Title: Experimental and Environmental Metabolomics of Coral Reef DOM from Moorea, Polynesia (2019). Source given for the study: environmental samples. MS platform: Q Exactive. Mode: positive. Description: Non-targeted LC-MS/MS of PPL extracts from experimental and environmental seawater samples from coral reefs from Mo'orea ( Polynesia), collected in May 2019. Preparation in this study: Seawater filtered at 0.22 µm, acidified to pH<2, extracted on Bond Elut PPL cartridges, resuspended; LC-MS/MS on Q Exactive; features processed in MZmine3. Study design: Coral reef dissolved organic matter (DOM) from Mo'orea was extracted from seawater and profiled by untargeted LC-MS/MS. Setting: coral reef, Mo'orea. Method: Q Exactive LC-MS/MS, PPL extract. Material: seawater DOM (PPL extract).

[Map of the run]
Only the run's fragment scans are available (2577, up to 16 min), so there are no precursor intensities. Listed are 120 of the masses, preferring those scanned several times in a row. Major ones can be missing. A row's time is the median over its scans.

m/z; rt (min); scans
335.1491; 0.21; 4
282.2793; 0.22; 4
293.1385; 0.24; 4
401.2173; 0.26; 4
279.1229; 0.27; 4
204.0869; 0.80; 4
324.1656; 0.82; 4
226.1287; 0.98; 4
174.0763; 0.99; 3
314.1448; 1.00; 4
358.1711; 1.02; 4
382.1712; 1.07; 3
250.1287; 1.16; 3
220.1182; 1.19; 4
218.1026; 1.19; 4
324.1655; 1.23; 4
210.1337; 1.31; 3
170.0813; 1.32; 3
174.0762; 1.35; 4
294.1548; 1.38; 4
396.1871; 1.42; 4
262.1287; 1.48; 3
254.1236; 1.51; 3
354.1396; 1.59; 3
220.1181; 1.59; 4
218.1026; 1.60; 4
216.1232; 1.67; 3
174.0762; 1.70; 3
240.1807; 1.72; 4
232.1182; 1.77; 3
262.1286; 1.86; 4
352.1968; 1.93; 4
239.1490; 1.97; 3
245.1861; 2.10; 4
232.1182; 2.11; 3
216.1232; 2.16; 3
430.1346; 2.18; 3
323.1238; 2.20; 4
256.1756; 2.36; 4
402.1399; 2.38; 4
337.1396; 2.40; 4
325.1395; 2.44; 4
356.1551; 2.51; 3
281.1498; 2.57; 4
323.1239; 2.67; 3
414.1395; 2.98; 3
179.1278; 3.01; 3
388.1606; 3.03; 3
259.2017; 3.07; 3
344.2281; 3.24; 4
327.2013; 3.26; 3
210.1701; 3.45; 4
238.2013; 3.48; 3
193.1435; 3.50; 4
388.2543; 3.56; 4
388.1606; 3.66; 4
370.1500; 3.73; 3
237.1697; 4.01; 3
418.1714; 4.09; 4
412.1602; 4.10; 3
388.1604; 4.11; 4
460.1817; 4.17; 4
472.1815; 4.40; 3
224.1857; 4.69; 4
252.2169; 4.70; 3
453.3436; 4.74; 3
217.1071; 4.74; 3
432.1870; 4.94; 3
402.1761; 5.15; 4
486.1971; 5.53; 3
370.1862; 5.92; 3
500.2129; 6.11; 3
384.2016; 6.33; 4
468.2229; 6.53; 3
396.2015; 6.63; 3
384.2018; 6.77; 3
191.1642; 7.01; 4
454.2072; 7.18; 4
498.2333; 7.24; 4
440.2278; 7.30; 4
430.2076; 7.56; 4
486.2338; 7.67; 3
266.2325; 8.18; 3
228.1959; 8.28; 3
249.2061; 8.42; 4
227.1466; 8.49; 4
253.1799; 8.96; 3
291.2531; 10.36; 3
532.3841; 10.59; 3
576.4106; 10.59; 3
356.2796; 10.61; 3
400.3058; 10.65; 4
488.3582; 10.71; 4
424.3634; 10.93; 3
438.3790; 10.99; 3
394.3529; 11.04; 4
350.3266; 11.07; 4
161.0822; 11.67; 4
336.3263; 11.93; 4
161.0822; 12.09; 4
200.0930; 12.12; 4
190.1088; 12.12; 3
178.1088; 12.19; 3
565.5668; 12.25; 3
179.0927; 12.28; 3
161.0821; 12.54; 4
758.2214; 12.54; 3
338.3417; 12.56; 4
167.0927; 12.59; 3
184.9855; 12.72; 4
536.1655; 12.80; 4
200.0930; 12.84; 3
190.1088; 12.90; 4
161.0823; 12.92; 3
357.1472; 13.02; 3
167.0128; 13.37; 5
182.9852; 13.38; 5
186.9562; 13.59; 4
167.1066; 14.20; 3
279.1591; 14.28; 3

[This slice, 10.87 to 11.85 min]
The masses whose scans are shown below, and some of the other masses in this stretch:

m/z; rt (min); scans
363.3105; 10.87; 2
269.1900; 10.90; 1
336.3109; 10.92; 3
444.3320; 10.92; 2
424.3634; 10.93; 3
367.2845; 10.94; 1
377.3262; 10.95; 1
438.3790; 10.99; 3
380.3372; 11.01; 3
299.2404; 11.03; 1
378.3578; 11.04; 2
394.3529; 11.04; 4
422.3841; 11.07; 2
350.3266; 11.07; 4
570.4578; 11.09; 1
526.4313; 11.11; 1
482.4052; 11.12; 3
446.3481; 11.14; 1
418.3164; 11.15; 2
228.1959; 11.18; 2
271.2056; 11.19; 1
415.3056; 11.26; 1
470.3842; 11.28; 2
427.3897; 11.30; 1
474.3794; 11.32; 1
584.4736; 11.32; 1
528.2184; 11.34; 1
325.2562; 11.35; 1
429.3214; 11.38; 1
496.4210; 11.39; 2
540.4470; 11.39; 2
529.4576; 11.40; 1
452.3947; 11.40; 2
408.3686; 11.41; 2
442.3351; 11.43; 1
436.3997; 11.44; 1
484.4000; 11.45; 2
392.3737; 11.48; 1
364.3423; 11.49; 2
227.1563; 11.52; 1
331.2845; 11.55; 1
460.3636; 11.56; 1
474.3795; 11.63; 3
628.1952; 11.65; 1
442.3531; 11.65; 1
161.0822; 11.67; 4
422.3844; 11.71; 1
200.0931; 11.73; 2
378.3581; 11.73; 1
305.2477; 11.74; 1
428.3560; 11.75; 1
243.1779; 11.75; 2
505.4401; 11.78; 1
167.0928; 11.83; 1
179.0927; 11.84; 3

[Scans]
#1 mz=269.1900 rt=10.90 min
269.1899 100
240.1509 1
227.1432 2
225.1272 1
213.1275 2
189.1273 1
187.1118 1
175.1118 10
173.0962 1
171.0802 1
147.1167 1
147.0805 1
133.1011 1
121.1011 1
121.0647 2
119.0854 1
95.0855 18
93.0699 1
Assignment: The ion is C19H25O+. Estimated probability 1.00.
Peak assignments: 269.1899: C19H25O+ precursor | 227.1432: C16H19O+ | 225.1272: C16H17O+ | 213.1275: C15H17O+ | 189.1273: C13H17O+ | 187.1118: C13H15O+ | 175.1118: C12H15O+ | 173.0962: C12H13O+ | 171.0802: C12H11O+ | 147.1167: C11H15+ | 147.0805: C10H11O+ | 133.1011: C10H13+ | 121.1011: C9H13+ | 121.0647: C8H9O+ | 119.0854: C9H11+ | 95.0855: C7H11+ | 93.0699: C7H9+

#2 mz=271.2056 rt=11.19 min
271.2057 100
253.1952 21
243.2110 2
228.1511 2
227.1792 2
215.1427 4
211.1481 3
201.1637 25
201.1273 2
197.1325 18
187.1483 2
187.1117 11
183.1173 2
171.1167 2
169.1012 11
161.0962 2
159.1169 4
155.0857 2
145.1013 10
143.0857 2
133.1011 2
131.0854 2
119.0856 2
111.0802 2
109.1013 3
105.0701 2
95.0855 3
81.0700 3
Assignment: The ion is C19H27O+. Estimated probability 1.00.
Peak assignments: 271.2057: C19H27O+ precursor | 253.1952: C19H25+ | 243.2110: C18H27+ | 227.1792: C17H23+ | 215.1427: C15H19O+ | 211.1481: C16H19+ | 201.1637: C15H21+ | 201.1273: C14H17O+ | 197.1325: C15H17+ | 187.1483: C14H19+ | 187.1117: C13H15O+ | 183.1173: C14H15+ | 171.1167: C13H15+ | 169.1012: C13H13+ | 161.0962: C11H13O+ | 159.1169: C12H15+ | 155.0857: C12H11+ | 145.1013: C11H13+ | 143.0857: C11H11+ | 133.1011: C10H13+ | 131.0854: C10H11+ | 119.0856: C9H11+ | 111.0802: C7H11O+ | 109.1013: C8H13+ | 105.0701: C8H9+ | 95.0855: C7H11+ | 81.0700: C6H9+

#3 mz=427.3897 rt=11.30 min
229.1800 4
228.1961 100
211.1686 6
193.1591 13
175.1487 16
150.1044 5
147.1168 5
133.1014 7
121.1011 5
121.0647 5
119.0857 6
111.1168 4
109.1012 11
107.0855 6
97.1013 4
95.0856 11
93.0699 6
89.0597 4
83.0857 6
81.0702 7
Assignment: The ion is C25H51N2O3+. This ion alone may not settle the call. Estimated probability 0.92.
Peak assignments: 229.1800: C13H25O3+ | 228.1961: C13H26NO2+ | 211.1686: C13H23O2+ | 193.1591: C13H21O+ | 175.1487: C13H19+ | 147.1168: C11H15+ | 133.1014: C10H13+ | 121.1011: C9H13+ | 121.0647: C8H9O+ | 119.0857: C9H11+ | 111.1168: C8H15+ | 109.1012: C8H13+ | 107.0855: C8H11+ | 97.1013: C7H13+ | 95.0856: C7H11+ | 93.0699: C7H9+ | 83.0857: C6H11+ | 81.0702: C6H9+

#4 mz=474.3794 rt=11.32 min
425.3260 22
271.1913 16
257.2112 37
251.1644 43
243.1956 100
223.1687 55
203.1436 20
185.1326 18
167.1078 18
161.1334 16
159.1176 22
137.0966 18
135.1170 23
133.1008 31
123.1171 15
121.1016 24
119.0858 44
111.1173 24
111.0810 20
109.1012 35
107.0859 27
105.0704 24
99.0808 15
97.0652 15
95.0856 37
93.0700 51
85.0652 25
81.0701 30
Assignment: The ion is C26H52NO6+. This ion alone may not settle the call. Estimated probability 0.92.
Peak assignments: 425.3260: C25H45O5+ | 271.1913: C15H27O4+ | 257.2112: C15H29O3+ | 251.1644: C15H23O3+ | 243.1956: C14H27O3+ | 223.1687: C14H23O2+ | 203.1436: C14H19O+ | 185.1326: C14H17+ | 161.1334: C12H17+ | 159.1176: C12H15+ | 137.0966: C9H13O+ | 135.1170: C10H15+ | 133.1008: C10H13+ | 123.1171: C9H15+ | 121.1016: C9H13+ | 119.0858: C9H11+ | 111.1173: C8H15+ | 111.0810: C7H11O+ | 109.1012: C8H13+ | 107.0859: C8H11+ | 105.0704: C8H9+ | 99.0808: C6H11O+ | 97.0652: C6H9O+ | 95.0856: C7H11+ | 93.0700: C7H9+ | 85.0652: C5H9O+ | 81.0701: C6H9+

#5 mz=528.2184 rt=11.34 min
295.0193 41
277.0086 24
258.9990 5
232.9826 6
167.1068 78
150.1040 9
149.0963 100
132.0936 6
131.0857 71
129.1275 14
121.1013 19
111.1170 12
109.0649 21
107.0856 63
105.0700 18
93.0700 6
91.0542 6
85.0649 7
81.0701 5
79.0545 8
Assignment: Fragments with one fitting formula: 167.1068 C10H15O2+, 149.0963 C10H13O+, 131.0857 C10H11+, 129.1275 C8H17O+, 121.1013 C9H13+, 111.1170 C8H15+, 109.0649 C7H9O+, 107.0856 C8H11+, 105.0700 C8H9+, 93.0700 C7H9+, 91.0542 C7H7+, 85.0649 C5H9O+, 79.0545 C6H7+. Ranked ion formulas (unconfirmed): C23H34N3O11+ 0.35.

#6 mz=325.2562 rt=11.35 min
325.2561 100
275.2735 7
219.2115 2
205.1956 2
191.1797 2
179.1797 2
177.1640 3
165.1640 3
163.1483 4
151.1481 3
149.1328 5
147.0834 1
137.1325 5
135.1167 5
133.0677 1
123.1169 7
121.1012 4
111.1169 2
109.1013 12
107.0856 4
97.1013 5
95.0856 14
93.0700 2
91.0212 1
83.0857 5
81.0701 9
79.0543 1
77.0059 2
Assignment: Best ion formula, uncertain: C20H37OS+. Estimated probability 0.53.
Peak assignments: 325.2561: C20H37OS+ precursor | 275.2735: C20H35+ | 219.2115: C16H27+ | 205.1956: C15H25+ | 191.1797: C14H23+ | 179.1797: C13H23+ | 177.1640: C13H21+ | 165.1640: C12H21+ | 163.1483: C12H19+ | 151.1481: C11H19+ | 149.1328: C11H17+ | 147.0834: C7H15OS+ | 137.1325: C10H17+ | 135.1167: C10H15+ | 133.0677: C6H13OS+ | 123.1169: C9H15+ | 121.1012: C9H13+ | 111.1169: C8H15+ | 109.1013: C8H13+ | 107.0856: C8H11+ | 97.1013: C7H13+ | 95.0856: C7H11+ | 93.0700: C7H9+ | 91.0212: C3H7OS+ | 83.0857: C6H11+ | 81.0701: C6H9+ | 79.0543: C6H7+ | 77.0059: C2H5OS+

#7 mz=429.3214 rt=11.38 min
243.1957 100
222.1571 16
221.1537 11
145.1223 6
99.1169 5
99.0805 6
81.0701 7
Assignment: C24H45O6+; most likely C24H44O6 as [M+H]+. No structure assigned. Estimated probability 0.84.
Peak assignments: 243.1957: C14H27O3+ | 221.1537: C14H21O2+ | 145.1223: C8H17O2+ | 99.1169: C7H15+ | 99.0805: C6H11O+ | 81.0701: C6H9+

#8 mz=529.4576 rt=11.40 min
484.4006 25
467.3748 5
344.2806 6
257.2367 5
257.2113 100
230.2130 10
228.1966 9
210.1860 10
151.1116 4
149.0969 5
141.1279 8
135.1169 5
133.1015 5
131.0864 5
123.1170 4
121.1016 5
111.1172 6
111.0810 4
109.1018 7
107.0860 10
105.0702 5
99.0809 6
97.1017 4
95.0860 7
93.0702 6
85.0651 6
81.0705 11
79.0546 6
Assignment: Mass differences fit C2H7N to 484.4006. Fragments with one fitting formula: 141.1279 C9H17O+, 135.1169 C10H15+, 121.1016 C9H13+, 111.1172 C8H15+, 107.0860 C8H11+, 105.0702 C8H9+, 99.0809 C6H11O+, 95.0860 C7H11+, 93.0702 C7H9+, 85.0651 C5H9O+, 79.0546 C6H7+. Ranked ion formulas (unconfirmed): C30H61N2O5+ 0.41.

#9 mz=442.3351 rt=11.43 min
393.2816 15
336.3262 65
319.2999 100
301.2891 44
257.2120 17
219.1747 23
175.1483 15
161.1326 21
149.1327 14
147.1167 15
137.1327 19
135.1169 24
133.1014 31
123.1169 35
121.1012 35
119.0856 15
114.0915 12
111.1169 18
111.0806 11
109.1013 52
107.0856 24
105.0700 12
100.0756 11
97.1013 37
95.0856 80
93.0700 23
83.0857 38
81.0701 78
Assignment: Best formula C25H47NO3S as [M+H]+; not identified further.
Peak assignments: 393.2816: C24H41O2S+ | 336.3262: C22H42NO+ | 319.2999: C22H39O+ | 301.2891: C22H37+ | 257.2120: C15H29O3+ | 219.1747: C15H23O+ | 175.1483: C13H19+ | 161.1326: C12H17+ | 149.1327: C11H17+ | 147.1167: C11H15+ | 137.1327: C10H17+ | 135.1169: C10H15+ | 133.1014: C10H13+ | 123.1169: C9H15+ | 121.1012: C9H13+ | 119.0856: C9H11+ | 114.0915: C6H12NO+ | 111.1169: C8H15+ | 111.0806: C7H11O+ | 109.1013: C8H13+ | 107.0856: C8H11+ | 105.0700: C8H9+ | 100.0756: C5H10NO+ | 97.1013: C7H13+ | 95.0856: C7H11+ | 93.0700: C7H9+ | 83.0857: C6H11+ | 81.0701: C6H9+

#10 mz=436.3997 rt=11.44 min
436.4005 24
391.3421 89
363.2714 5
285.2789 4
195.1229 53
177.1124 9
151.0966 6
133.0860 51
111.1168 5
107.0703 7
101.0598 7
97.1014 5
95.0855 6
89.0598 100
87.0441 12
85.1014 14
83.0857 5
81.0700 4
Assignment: C24H54NO5+; most likely C24H50O5 as [M+NH4]+. No structure assigned. Estimated probability 0.80.
Peak assignments: 436.4005: C24H54NO5+ precursor | 391.3421: C22H47O5+ | 195.1229: C8H19O5+ | 151.0966: C6H15O4+ | 111.1168: C8H15+ | 107.0703: C4H11O3+ | 101.0598: C5H9O2+ | 97.1014: C7H13+ | 95.0855: C7H11+ | 87.0441: C4H7O2+ | 85.1014: C6H13+ | 83.0857: C6H11+ | 81.0700: C6H9+
Possible structures for C24H50O5 [M+NH4]+ (probability): 2-[2-[2-(2-hexadecoxyethoxy)ethoxy]ethoxy]ethanol, CCCCCCCCCCCCCCCCOCCOCCOCCOCCO, p=0.50 | something else, p=0.50

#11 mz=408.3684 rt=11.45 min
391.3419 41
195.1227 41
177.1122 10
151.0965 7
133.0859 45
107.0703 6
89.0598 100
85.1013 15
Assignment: Tentatively 2-[2-[2-(2-tetradecoxyethoxy)ethoxy]ethoxy]ethanol, CCCCCCCCCCCCCCOCCOCCOCCOCCO or a related isomer (C22H46O5, [M+NH4]+). Estimated probability 0.69.
Peak assignments: 391.3419: C22H47O5+ | 195.1227: C8H19O5+ | 151.0965: C6H15O4+ | 107.0703: C4H11O3+ | 85.1013: C6H13+

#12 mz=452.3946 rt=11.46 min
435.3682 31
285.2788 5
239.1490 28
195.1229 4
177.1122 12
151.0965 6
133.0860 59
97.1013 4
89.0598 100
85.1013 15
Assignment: Likely CCCCCCCCCCCCCCOCCOCCOCCOCCOCCO or a close isomer (C24H50O6, [M+NH4]+). Estimated probability 0.73.
Peak assignments: 435.3682: C24H51O6+ | 239.1490: C10H23O6+ | 195.1229: C8H19O5+ | 151.0965: C6H15O4+ | 97.1013: C7H13+ | 85.1013: C6H13+

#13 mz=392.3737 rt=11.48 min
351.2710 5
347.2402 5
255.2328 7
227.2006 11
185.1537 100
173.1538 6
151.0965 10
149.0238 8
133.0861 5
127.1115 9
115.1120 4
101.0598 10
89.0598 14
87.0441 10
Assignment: Tentatively 2-[2-(2-hexadecoxyethoxy)ethoxy]ethanol, CCCCCCCCCCCCCCCCOCCOCCOCCO or a related isomer (C22H46O4, [M+NH4]+). This scan alone may not settle the call. Estimated probability 0.67.
Peak assignments: 185.1537: C11H21O2+ | 173.1538: C10H21O2+ | 151.0965: C6H15O4+ | 127.1115: C8H15O+ | 115.1120: C7H15O+ | 101.0598: C5H9O2+ | 87.0441: C4H7O2+

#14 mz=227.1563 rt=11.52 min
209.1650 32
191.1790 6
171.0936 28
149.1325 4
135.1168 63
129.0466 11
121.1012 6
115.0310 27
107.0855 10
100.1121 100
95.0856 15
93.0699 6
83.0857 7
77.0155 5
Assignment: Mass differences fit C4H8 to 171.0936. Fragments with one fitting formula: 135.1168 C10H15+, 121.1012 C9H13+, 107.0855 C8H11+, 100.1121 C6H14N+, 95.0856 C7H11+, 93.0699 C7H9+, 83.0857 C6H11+.

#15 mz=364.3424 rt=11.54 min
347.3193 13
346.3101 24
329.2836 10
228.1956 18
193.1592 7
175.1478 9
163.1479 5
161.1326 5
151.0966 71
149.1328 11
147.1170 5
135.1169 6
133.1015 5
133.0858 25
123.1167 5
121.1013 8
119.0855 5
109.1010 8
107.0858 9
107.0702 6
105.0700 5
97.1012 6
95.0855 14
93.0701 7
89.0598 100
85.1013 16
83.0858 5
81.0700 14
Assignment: Best ion formula, uncertain: C20H46NO4+. Estimated probability 0.72.
Peak assignments: 193.1592: C13H21O+ | 175.1478: C13H19+ | 163.1479: C12H19+ | 161.1326: C12H17+ | 151.0966: C6H15O4+ | 149.1328: C11H17+ | 147.1170: C11H15+ | 135.1169: C10H15+ | 133.1015: C10H13+ | 123.1167: C9H15+ | 121.1013: C9H13+ | 119.0855: C9H11+ | 109.1010: C8H13+ | 107.0858: C8H11+ | 107.0702: C4H11O3+ | 105.0700: C8H9+ | 97.1012: C7H13+ | 95.0855: C7H11+ | 93.0701: C7H9+ | 85.1013: C6H13+ | 83.0858: C6H11+ | 81.0700: C6H9+
Possible structures for C20H42O4 [M+NH4]+ (probability): 2-[2-(2-tetradecoxyethoxy)ethoxy]ethanol, CCCCCCCCCCCCCCOCCOCCOCCO, p=0.25 | 2-[2-(2-tetradecan-2-yloxyethoxy)ethoxy]ethanol, CCCCCCCCCCCCC(C)OCCOCCOCCO, p=0.06 | something else, p=0.69

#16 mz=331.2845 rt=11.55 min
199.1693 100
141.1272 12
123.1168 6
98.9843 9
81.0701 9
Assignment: C19H39O4+; most likely C19H38O4 as [M+H]+. No structure assigned. Estimated probability 0.96.
Peak assignments: 199.1693: C12H23O2+ | 141.1272: C9H17O+ | 123.1168: C9H15+ | 81.0701: C6H9+

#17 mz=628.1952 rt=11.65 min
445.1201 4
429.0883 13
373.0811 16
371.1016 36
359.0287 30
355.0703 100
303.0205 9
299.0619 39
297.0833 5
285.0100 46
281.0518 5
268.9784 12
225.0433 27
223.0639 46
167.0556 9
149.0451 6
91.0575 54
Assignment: Likely siloxane background ion. Estimated probability 0.95.

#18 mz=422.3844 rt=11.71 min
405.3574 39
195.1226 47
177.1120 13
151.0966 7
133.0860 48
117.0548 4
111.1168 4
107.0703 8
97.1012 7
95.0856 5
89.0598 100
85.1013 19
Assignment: Tentatively 2-[2-[2-(2-pentadecoxyethoxy)ethoxy]ethoxy]ethanol, CCCCCCCCCCCCCCCOCCOCCOCCOCCO or a related isomer (C23H48O5, [M+NH4]+). Estimated probability 0.55.
Peak assignments: 405.3574: C23H49O5+ | 195.1226: C8H19O5+ | 151.0966: C6H15O4+ | 117.0548: C5H9O3+ | 111.1168: C8H15+ | 107.0703: C4H11O3+ | 97.1012: C7H13+ | 95.0856: C7H11+ | 85.1013: C6H13+

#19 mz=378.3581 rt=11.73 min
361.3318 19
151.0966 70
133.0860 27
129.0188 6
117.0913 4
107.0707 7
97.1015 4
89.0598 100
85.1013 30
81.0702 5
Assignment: Tentatively 2-[2-(2-pentadecoxyethoxy)ethoxy]ethanol, CCCCCCCCCCCCCCCOCCOCCOCCO or a related isomer (C21H44O4, [M+NH4]+). Estimated probability 0.65. Likely class: Organooxygen compounds.
Peak assignments: 361.3318: C21H45O4+ | 151.0966: C6H15O4+ | 117.0913: C6H13O2+ | 107.0707: C4H11O3+ | 97.1015: C7H13+ | 85.1013: C6H13+ | 81.0702: C6H9+

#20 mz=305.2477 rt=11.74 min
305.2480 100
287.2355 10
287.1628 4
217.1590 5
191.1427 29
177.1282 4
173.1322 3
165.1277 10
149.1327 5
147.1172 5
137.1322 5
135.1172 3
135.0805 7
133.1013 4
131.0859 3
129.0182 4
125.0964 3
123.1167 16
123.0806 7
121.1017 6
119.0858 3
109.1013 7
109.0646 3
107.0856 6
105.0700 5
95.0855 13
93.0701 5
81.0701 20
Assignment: C20H33O2+; most likely C20H32O2 as [M+H]+. No structure assigned. Estimated probability 0.93.
Peak assignments: 305.2480: C20H33O2+ precursor | 217.1590: C15H21O+ | 191.1427: C13H19O+ | 177.1282: C12H17O+ | 173.1322: C13H17+ | 165.1277: C11H17O+ | 149.1327: C11H17+ | 147.1172: C11H15+ | 137.1322: C10H17+ | 135.1172: C10H15+ | 135.0805: C9H11O+ | 133.1013: C10H13+ | 131.0859: C10H11+ | 125.0964: C8H13O+ | 123.1167: C9H15+ | 123.0806: C8H11O+ | 121.1017: C9H13+ | 119.0858: C9H11+ | 109.1013: C8H13+ | 109.0646: C7H9O+ | 107.0856: C8H11+ | 105.0700: C8H9+ | 95.0855: C7H11+ | 93.0701: C7H9+ | 81.0701: C6H9+

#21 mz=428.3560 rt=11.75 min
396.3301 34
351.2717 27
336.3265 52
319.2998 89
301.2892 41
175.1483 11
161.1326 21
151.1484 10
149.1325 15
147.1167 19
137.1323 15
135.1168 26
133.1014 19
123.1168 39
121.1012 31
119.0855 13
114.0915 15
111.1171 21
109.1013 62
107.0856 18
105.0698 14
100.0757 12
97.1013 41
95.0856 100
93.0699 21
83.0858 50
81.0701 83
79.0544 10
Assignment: C25H50NO2S+ fits the precursor's mass; [M+H]+ of C25H49NO2S. Structure not assigned.
Peak assignments: 396.3301: C24H46NOS+ | 351.2717: C22H39OS+ | 336.3265: C22H42NO+ | 319.2998: C22H39O+ | 301.2892: C22H37+ | 175.1483: C13H19+ | 161.1326: C12H17+ | 151.1484: C11H19+ | 149.1325: C11H17+ | 147.1167: C11H15+ | 137.1323: C10H17+ | 135.1168: C10H15+ | 133.1014: C10H13+ | 123.1168: C9H15+ | 121.1012: C9H13+ | 119.0855: C9H11+ | 114.0915: C6H12NO+ | 111.1171: C8H15+ | 109.1013: C8H13+ | 107.0856: C8H11+ | 105.0698: C8H9+ | 100.0757: C5H10NO+ | 97.1013: C7H13+ | 95.0856: C7H11+ | 93.0699: C7H9+ | 83.0858: C6H11+ | 81.0701: C6H9+ | 79.0544: C6H7+

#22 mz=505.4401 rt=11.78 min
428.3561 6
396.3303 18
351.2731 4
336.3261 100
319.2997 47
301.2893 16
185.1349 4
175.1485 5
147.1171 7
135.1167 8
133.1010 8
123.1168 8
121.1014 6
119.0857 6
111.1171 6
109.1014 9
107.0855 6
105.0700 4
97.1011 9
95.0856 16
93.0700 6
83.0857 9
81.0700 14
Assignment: Fragments with one fitting formula: 147.1171 C11H15+, 135.1167 C10H15+, 133.1010 C10H13+, 123.1168 C9H15+, 121.1014 C9H13+, 119.0857 C9H11+, 111.1171 C8H15+, 109.1014 C8H13+, 107.0855 C8H11+, 97.1011 C7H13+, 95.0856 C7H11+, 93.0700 C7H9+, 83.0857 C6H11+, 81.0700 C6H9+.

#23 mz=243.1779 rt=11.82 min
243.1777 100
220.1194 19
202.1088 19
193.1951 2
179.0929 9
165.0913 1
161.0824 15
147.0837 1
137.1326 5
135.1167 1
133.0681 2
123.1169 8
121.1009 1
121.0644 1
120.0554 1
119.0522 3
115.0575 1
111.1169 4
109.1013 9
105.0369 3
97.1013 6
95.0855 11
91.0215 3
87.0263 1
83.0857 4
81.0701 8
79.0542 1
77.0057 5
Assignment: C14H27OS+; most likely C14H26OS as [M+H]+. No structure assigned. This scan alone may not settle the call. Estimated probability 0.73.
Peak assignments: 243.1777: C14H27OS+ precursor | 193.1951: C14H25+ | 147.0837: C7H15OS+ | 137.1326: C10H17+ | 135.1167: C10H15+ | 133.0681: C6H13OS+ | 123.1169: C9H15+ | 121.1009: C9H13+ | 119.0522: C5H11OS+ | 115.0575: C6H11S+ | 111.1169: C8H15+ | 109.1013: C8H13+ | 105.0369: C4H9OS+ | 97.1013: C7H13+ | 95.0855: C7H11+ | 91.0215: C3H7OS+ | 87.0263: C4H7S+ | 83.0857: C6H11+ | 81.0701: C6H9+ | 79.0542: C6H7+ | 77.0057: C2H5OS+

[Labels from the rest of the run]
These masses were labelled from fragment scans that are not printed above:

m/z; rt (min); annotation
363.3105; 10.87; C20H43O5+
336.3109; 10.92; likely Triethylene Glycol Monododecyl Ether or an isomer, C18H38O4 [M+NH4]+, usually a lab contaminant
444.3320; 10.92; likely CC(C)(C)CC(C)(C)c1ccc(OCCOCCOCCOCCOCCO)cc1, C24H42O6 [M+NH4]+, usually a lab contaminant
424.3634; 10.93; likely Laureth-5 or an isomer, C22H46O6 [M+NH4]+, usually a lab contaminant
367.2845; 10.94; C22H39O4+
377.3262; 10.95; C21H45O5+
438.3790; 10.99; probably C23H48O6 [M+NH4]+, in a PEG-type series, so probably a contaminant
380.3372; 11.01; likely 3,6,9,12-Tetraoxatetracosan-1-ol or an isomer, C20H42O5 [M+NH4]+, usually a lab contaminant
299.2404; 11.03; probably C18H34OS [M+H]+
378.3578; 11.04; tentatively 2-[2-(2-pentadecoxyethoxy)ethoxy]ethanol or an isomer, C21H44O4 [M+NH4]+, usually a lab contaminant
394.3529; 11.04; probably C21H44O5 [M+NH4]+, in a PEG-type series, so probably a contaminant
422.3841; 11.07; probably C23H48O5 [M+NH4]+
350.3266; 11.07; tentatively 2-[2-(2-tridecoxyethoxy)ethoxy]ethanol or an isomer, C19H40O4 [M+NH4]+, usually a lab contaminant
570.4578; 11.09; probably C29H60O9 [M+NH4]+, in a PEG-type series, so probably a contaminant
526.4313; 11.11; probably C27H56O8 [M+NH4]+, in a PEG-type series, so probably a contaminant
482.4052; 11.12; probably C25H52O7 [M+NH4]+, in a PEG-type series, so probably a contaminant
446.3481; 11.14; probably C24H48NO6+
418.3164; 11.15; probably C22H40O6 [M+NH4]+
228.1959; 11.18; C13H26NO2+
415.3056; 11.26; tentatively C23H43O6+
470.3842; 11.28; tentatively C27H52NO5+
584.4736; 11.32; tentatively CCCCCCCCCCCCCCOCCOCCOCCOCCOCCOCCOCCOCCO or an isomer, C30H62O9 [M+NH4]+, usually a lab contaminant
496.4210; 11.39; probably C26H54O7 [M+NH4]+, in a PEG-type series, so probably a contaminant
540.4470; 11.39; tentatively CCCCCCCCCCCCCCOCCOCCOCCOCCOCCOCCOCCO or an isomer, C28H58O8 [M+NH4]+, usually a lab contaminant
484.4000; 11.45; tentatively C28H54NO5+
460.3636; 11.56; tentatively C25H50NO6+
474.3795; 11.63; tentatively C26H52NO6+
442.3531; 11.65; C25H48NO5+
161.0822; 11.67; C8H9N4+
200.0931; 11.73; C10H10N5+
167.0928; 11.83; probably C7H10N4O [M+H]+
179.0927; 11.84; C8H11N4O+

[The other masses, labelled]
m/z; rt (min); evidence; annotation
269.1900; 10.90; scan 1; C19H25O+
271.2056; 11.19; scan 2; C19H27O+
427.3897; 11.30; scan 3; probably C25H51N2O3+
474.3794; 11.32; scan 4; probably C26H52NO6+
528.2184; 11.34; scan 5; not assigned
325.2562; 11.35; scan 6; tentatively C20H37OS+
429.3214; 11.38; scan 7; probably C24H44O6 [M+H]+
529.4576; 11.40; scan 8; not assigned
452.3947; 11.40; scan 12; likely CCCCCCCCCCCCCCOCCOCCOCCOCCOCCO or an isomer, C24H50O6 [M+NH4]+, usually a lab contaminant
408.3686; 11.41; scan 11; tentatively 2-[2-[2-(2-tetradecoxyethoxy)ethoxy]ethoxy]ethanol or an isomer, C22H46O5 [M+NH4]+, usually a lab contaminant
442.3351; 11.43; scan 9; probably C25H47NO3S [M+H]+
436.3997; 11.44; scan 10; probably C24H50O5 [M+NH4]+
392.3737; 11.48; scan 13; tentatively 2-[2-(2-hexadecoxyethoxy)ethoxy]ethanol or an isomer, C22H46O4 [M+NH4]+, usually a lab contaminant
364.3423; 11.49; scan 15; tentatively C20H46NO4+, in a PEG-type series, so probably a contaminant
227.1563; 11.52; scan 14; not assigned
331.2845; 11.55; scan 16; probably C19H38O4 [M+H]+
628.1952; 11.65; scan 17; probably a siloxane background ion
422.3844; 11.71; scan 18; tentatively 2-[2-[2-(2-pentadecoxyethoxy)ethoxy]ethoxy]ethanol or an isomer, C23H48O5 [M+NH4]+, usually a lab contaminant
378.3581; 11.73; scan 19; tentatively 2-[2-(2-pentadecoxyethoxy)ethoxy]ethanol or an isomer, C21H44O4 [M+NH4]+, usually a lab contaminant
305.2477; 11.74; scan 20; probably C20H32O2 [M+H]+
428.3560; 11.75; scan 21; probably C25H49NO2S [M+H]+
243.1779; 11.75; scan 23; probably C14H26OS [M+H]+
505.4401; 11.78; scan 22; not assigned